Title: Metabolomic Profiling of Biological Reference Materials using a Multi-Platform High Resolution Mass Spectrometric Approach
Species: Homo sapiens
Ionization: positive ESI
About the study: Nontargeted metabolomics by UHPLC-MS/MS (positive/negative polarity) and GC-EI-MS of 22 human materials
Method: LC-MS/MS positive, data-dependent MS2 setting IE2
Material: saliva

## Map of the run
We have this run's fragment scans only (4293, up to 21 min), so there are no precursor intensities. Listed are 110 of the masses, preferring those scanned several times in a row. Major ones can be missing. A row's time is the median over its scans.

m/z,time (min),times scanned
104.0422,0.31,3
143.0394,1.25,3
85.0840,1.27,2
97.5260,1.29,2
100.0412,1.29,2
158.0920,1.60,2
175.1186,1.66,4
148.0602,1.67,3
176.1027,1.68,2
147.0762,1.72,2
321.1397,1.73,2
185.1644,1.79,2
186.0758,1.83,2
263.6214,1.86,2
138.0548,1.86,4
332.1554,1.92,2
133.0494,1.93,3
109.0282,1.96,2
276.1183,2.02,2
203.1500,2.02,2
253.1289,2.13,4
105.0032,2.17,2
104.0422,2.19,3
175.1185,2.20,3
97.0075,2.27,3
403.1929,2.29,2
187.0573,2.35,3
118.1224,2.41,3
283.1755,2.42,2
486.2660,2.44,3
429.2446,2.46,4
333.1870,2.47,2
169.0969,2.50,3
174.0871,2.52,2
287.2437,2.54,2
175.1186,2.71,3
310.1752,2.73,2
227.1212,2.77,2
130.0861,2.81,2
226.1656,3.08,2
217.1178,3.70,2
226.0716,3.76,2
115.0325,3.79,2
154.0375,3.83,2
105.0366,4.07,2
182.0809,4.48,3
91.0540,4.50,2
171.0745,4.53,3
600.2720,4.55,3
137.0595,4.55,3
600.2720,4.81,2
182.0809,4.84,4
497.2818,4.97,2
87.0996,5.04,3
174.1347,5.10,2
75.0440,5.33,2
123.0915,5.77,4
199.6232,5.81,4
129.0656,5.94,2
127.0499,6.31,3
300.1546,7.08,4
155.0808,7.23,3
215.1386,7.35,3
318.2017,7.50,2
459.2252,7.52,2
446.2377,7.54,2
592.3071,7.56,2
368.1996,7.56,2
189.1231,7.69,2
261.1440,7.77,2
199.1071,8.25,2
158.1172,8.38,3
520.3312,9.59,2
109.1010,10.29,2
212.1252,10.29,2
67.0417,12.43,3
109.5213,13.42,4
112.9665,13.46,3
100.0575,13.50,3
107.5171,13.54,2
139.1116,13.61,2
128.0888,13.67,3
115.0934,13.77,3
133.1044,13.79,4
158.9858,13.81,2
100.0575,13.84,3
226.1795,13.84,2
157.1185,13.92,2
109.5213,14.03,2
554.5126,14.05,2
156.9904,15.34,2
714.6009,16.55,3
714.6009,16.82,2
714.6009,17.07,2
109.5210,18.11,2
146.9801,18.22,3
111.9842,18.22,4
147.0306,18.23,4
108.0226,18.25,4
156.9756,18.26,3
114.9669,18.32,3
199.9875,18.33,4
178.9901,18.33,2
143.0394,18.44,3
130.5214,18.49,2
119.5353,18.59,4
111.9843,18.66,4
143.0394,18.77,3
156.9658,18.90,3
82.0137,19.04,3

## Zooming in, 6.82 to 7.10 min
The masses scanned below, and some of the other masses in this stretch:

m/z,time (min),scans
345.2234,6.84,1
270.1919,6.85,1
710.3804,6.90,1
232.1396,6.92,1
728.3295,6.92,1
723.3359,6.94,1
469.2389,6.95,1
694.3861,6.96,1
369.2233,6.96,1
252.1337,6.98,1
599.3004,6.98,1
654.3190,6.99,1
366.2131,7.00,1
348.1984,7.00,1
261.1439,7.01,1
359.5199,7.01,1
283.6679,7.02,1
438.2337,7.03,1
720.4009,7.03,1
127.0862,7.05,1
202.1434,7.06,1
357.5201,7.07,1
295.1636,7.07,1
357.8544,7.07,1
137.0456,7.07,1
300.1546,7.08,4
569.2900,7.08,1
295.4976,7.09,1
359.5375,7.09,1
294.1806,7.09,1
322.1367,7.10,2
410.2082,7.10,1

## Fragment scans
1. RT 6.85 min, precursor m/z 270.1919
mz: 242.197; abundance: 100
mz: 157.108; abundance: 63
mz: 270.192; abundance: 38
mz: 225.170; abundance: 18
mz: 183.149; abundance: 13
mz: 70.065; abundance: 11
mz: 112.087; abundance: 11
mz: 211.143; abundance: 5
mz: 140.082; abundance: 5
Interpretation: Precursor loses CO to 242.197, CH3NO to 225.170. Fragments: 242.197 C11H24N5O+, 225.170 C11H21N4O+, 157.108 C6H13N4O+. Ion formula probably C12H24N5O2+.

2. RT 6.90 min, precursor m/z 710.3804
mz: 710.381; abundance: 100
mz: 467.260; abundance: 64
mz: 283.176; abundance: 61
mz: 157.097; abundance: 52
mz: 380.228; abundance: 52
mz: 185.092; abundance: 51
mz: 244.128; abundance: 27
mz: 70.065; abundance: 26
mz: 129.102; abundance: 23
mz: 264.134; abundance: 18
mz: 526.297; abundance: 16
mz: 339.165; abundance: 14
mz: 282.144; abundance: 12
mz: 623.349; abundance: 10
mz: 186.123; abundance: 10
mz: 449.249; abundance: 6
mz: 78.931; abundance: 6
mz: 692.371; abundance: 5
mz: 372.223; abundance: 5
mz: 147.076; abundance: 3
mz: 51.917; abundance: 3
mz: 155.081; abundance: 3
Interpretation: Fragment formulas: 185.092 C8H13N2O3+, 157.097 C7H13N2O2+. Ion C31H52N9O10+, likely [M+H]+ of C31H51N9O10; structure open.
Candidates for C31H51N9O10 [M+H]+, with the chance of each:
- 19% NCCCCC(NC(=O)CNC(=O)C1CCCN1C(=O)C1CCCN1C(=O)C(N)CO)C(=O)N1CCCC1C(=O)NC(CCC(N)=O)C(=O)O (in silico)
- 81% none of these

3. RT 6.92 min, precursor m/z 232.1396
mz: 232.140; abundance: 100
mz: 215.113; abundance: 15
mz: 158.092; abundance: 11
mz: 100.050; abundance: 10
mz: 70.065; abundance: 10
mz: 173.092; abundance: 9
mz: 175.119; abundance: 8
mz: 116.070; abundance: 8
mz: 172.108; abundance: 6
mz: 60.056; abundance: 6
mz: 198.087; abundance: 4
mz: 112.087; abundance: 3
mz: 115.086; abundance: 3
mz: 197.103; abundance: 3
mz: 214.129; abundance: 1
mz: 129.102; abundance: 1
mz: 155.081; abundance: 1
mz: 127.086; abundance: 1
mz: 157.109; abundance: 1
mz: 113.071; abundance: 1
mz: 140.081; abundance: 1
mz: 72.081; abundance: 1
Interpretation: Precursor loses NH3 to 215.113, H2O + NH3 to 197.103. Tentatively Gly-Arg, N=C(N)NCCCC(NC(=O)CN)C(=O)O or a related isomer (C8H17N5O3, [M+H]+). Class: Carboxylic acids and derivatives.
Candidates for C8H17N5O3 [M+H]+, with the chance of each:
- 50% Gly-Arg, N=C(N)NCCCC(NC(=O)CN)C(=O)O
- 3% Arginylglycine, N=C(N)NCCCC(N)C(=O)NCC(=O)O
- 47% none of these

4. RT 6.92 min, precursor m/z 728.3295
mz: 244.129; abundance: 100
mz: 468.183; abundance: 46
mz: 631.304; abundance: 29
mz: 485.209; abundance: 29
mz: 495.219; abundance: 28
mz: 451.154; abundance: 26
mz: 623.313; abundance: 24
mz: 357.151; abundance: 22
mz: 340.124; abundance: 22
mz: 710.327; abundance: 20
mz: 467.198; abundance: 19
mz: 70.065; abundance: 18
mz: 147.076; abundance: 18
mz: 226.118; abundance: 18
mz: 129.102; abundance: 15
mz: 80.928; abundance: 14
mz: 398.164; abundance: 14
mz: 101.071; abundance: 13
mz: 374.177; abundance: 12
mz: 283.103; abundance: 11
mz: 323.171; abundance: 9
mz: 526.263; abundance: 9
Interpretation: Fragments with one fitting formula: 147.076 C5H11N2O3+, 129.102 C6H13N2O+, 101.071 C4H9N2O+, 70.065 C4H8N+.

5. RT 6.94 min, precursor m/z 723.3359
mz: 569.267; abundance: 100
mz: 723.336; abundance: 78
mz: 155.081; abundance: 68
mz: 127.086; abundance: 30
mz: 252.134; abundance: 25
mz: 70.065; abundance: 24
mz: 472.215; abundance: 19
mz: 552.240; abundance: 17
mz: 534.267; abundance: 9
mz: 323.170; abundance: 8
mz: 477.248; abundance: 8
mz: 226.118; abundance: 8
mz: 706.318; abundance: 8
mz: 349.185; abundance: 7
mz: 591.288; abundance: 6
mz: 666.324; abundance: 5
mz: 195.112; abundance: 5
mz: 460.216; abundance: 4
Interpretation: Fragments with one fitting formula: 155.081 C7H11N2O2+, 127.086 C6H11N2O+, 70.065 C4H8N+.

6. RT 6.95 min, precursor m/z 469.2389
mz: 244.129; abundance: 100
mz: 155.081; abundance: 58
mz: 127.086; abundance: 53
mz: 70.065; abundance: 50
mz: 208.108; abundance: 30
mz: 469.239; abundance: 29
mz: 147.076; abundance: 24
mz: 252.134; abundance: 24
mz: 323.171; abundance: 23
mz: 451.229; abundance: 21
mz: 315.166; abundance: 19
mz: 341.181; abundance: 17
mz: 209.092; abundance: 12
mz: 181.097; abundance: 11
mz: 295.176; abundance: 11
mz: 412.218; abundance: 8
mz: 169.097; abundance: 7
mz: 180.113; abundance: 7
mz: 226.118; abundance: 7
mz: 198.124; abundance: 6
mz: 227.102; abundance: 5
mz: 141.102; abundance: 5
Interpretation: Ion C20H33N6O7+, likely [M+H]+ of C20H32N6O7; structure open. Class: Polypeptides.
Candidates for C20H32N6O7 [M+H]+, with the chance of each:
- 21% CC(NC(=O)C1CCCN1C(=O)C1CCCN1C(=O)CN)C(=O)NC(CCC(N)=O)C(=O)O (in silico)
- 79% none of these

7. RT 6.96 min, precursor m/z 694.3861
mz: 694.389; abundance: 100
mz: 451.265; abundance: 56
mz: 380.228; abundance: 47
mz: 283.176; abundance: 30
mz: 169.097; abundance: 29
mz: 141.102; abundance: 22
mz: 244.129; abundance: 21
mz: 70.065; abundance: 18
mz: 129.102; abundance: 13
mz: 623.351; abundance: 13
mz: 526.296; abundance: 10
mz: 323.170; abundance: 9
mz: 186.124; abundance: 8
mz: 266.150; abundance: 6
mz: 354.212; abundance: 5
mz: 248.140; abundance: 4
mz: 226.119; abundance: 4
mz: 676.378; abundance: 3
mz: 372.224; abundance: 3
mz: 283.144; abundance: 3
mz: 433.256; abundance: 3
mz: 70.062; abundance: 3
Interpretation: Fragments with one fitting formula: 169.097 C8H13N2O2+, 141.102 C7H13N2O+, 129.102 C6H13N2O+, 70.065 C4H8N+. Tentative formulas, best first: C30H56N5O13+, score 0.15.

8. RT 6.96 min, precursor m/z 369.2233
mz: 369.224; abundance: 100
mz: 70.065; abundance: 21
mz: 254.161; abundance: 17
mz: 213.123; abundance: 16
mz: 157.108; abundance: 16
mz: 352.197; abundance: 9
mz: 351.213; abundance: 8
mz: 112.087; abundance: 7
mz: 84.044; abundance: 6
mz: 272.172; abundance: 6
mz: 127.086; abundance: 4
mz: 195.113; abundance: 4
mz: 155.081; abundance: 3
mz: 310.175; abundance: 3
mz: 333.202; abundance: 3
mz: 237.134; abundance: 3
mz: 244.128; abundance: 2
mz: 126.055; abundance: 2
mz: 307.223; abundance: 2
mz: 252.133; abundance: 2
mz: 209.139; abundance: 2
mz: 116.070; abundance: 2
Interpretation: Precursor loses NH3 to 352.197, H2O to 351.213, 2 H2O to 333.202. Tentatively H-arg-pro-pro-oh sulfate salt, NC(N)=NCCCC(N)C(=O)N1CCCC1C(=O)N1CCCC1C(=O)O or a related isomer (C16H28N6O4, [M+H]+). Class: Polypeptides.
Candidates for C16H28N6O4 [M+H]+, with the chance of each:
- 43% H-arg-pro-pro-oh sulfate salt, NC(N)=NCCCC(N)C(=O)N1CCCC1C(=O)N1CCCC1C(=O)O
- 57% none of these

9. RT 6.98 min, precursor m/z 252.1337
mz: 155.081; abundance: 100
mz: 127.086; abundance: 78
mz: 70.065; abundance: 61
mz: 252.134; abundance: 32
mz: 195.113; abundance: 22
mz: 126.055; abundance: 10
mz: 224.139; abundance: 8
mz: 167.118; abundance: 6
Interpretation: Ion formula probably C12H18N3O3+.

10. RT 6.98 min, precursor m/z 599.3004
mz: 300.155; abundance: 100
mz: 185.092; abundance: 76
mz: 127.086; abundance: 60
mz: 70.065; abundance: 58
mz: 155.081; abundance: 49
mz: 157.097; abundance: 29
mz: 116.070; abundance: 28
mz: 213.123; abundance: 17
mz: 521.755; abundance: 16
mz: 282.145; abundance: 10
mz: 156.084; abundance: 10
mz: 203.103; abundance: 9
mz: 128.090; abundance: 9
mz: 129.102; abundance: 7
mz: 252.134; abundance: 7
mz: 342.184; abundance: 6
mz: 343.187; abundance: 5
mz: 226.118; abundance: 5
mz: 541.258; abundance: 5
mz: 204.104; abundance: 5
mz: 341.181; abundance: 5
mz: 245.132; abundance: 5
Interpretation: The ion at 300.155 would be the monomer if this is a proton-bound dimer. Fragments with one fitting formula: 157.097 C7H13N2O2+, 155.081 C7H11N2O2+, 127.086 C6H11N2O+, 116.070 C5H10NO2+, 70.065 C4H8N+. Tentative formulas, best first: C24H44N6NaO10+, score 0.25.

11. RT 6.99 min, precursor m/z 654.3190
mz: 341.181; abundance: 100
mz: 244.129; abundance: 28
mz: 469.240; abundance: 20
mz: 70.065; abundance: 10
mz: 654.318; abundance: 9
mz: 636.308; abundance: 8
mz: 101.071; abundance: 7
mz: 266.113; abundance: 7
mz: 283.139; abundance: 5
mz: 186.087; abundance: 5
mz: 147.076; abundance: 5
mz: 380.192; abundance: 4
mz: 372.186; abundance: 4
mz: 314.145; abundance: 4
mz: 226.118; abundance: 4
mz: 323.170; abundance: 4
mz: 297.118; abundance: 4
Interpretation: Fragment formulas: 636.308 C27H42N9O9+, 469.240 C20H33N6O7+, 244.129 C10H18N3O4+, 70.065 C4H8N+. Ion C27H44N9O10+, likely [M+H]+ of C27H43N9O10; structure open. Class: Polypeptides.
Candidates for C27H43N9O10 [M+H]+, with the chance of each:
- 13% NCC(=O)NC(CCC(N)=O)C(=O)NC(CCC(N)=O)C(=O)N1CCCC1C(=O)N1CCCC1C(=O)NC(CCC(N)=O)C(=O)O (in silico)
- 87% none of these

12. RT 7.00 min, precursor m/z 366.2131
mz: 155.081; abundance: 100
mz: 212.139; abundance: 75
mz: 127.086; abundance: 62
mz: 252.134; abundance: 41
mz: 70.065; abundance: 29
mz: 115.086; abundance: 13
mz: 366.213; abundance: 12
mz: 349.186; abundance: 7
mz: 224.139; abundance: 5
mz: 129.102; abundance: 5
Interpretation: Assigned product ions: 212.139 C10H18N3O2+, 155.081 C7H11N2O2+, 127.086 C6H11N2O+. Ion C17H28N5O4+, likely [M+H]+ of C17H27N5O4; structure open. Class: Polypeptides.
Candidates for C17H27N5O4 [M+H]+, with the chance of each:
- 20% NCC(=O)N1CCCC1C(=O)N1CCCC1C(=O)N1CCCC1C(N)=O (in silico)
- 80% none of these

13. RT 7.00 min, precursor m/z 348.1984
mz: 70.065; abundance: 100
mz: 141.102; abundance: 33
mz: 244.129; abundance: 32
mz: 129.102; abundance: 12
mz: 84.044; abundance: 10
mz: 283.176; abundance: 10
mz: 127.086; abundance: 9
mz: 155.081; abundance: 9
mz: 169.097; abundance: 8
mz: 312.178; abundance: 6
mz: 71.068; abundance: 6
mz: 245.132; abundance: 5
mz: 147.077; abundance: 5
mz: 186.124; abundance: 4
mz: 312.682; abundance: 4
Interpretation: Fragments with one fitting formula: 141.102 C7H13N2O+, 129.102 C6H13N2O+, 127.086 C6H11N2O+, 84.044 C4H6NO+, 70.065 C4H8N+.

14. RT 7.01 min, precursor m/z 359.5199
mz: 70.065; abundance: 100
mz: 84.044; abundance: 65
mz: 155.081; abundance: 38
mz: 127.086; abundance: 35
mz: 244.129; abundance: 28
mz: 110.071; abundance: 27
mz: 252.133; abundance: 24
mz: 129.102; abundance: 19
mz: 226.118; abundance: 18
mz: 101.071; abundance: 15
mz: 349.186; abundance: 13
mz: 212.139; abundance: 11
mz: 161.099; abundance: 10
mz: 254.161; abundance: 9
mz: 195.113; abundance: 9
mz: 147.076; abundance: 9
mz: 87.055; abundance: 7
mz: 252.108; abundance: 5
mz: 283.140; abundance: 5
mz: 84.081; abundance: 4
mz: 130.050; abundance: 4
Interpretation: Fragments with one fitting formula: 155.081 C7H11N2O2+, 127.086 C6H11N2O+, 110.071 C5H8N3+, 84.044 C4H6NO+, 70.065 C4H8N+.

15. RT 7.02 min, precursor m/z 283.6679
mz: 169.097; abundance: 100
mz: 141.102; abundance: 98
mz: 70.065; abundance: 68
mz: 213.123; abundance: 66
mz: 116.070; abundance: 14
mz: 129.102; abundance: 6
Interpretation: Fragments with one fitting formula: 70.065 C4H8N+.

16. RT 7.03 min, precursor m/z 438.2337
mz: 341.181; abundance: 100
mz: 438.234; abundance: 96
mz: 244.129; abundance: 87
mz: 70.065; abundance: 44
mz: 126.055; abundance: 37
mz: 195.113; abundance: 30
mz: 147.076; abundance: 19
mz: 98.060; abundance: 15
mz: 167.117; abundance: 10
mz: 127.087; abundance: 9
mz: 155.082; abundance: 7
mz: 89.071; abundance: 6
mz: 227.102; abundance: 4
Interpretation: Ion C20H32N5O6+, likely [M+H]+ of C20H31N5O6; structure open.
Candidates for C20H31N5O6 [M+H]+, with the chance of each:
- 22% NC(=O)CCC(NC(=O)C1CCCN1C(=O)C1CCCN1C(=O)C1CCCN1)C(=O)O (in silico)
- 78% none of these

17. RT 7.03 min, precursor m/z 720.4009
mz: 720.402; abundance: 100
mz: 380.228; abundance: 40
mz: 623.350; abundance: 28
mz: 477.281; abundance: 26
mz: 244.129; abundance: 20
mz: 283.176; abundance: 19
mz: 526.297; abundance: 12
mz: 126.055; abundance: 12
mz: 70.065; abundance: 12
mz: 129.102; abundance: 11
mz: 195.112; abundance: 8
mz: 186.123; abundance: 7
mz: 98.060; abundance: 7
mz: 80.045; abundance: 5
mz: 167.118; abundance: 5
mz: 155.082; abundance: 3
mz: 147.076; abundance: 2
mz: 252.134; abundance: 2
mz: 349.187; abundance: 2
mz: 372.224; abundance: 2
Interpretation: Peaks explained: 623.350 C28H47N8O8+, 526.297 C23H40N7O7+, 283.176 C13H23N4O3+, 244.129 C10H18N3O4+, 126.055 C6H8NO2+, 70.065 C4H8N+. Ion C33H54N9O9+, likely [M+H]+ of C33H53N9O9; structure open. Class: Polypeptides.
Candidates for C33H53N9O9 [M+H]+, with the chance of each:
- 19% NCCCCC(NC(=O)CNC(=O)C1CCCN1C(=O)C1CCCN1C(=O)C1CCCN1)C(=O)N1CCCC1C(=O)NC(CCC(N)=O)C(=O)O (in silico)
- 81% none of these

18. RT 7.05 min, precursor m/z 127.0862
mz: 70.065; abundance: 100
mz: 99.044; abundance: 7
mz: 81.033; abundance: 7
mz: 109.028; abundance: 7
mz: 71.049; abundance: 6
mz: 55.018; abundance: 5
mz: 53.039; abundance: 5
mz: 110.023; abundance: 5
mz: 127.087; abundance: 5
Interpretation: Ion formula probably C6H11N2O+. May be an in-source fragment.

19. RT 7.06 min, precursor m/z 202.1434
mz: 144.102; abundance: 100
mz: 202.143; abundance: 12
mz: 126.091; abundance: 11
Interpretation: [M+H]+ of C10H19NO3; best candidate, uncertain: CC(=O)CC(C)NC(C(=O)O)C(C)C. Class: Carboxylic acids and derivatives.
Candidates for C10H19NO3 [M+H]+, with the chance of each:
- 66% CC(=O)CC(C)NC(C(=O)O)C(C)C
- 34% none of these

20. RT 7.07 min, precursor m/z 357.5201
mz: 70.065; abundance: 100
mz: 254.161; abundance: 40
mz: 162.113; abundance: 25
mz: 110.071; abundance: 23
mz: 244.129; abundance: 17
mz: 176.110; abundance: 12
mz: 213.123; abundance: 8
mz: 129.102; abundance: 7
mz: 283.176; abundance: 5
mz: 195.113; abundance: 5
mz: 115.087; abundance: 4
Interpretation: Fragments with one fitting formula: 129.102 C6H13N2O+, 110.071 C5H8N3+, 70.065 C4H8N+.

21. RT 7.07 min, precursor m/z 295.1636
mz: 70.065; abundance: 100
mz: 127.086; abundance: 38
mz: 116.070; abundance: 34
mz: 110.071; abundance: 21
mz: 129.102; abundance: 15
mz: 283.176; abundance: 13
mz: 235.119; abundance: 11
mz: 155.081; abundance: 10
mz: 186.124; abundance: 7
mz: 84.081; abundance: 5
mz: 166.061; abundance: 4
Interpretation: Fragments with one fitting formula: 129.102 C6H13N2O+, 127.086 C6H11N2O+, 116.070 C5H10NO2+, 110.071 C5H8N3+, 70.065 C4H8N+.

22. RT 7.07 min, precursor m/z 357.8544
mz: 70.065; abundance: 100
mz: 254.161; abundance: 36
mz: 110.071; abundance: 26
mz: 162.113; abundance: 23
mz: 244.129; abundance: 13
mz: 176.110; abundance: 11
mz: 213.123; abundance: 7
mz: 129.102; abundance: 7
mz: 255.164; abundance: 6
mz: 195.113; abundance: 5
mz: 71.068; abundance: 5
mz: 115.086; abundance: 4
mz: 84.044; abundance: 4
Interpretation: Fragments with one fitting formula: 129.102 C6H13N2O+, 110.071 C5H8N3+, 70.065 C4H8N+.

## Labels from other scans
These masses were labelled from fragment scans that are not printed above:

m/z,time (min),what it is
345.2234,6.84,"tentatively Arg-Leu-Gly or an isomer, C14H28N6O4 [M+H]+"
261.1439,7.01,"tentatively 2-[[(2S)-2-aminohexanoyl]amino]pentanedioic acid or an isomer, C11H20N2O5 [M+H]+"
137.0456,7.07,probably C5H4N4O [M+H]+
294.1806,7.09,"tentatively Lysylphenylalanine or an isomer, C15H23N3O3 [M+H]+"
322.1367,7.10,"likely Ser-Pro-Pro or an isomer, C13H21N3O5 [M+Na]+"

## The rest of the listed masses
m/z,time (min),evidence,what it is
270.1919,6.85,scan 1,tentatively C12H24N5O2+
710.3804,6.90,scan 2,probably C31H51N9O10 [M+H]+
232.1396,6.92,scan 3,"tentatively Gly-Arg or an isomer, C8H17N5O3 [M+H]+"
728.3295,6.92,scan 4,unknown
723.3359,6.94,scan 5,unknown
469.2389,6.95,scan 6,probably C20H32N6O7 [M+H]+
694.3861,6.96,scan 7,unknown
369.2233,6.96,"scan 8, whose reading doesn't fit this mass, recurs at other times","unknown (perhaps background, or a peak's tail)"
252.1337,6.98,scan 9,tentatively C12H18N3O3+
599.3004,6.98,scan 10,unknown
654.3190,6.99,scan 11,probably C27H43N9O10 [M+H]+
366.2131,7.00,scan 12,probably C17H27N5O4 [M+H]+
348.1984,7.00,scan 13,unknown
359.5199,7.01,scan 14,unknown
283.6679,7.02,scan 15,unknown
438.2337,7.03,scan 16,probably C20H31N5O6 [M+H]+
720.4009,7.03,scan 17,probably C33H53N9O9 [M+H]+
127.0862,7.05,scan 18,tentatively C6H11N2O+
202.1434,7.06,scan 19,"tentatively CC(=O)CC(C)NC(C(=O)O)C(C)C, C10H19NO3 [M+H]+"
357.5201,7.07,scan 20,unknown
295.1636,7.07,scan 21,unknown
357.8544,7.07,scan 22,unknown
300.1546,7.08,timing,probably [M+H]+ of the molecule that gives 322.1367 (likely Ser-Pro-Pro or an isomer)
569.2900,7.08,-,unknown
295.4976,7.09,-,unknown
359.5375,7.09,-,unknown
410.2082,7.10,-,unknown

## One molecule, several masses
- At 7.10 min, 2 masses probably come from one molecule, likely Ser-Pro-Pro or an isomer (C13H21N3O5): 322.1367 [M+Na]+ and 300.1546 [M+H]+.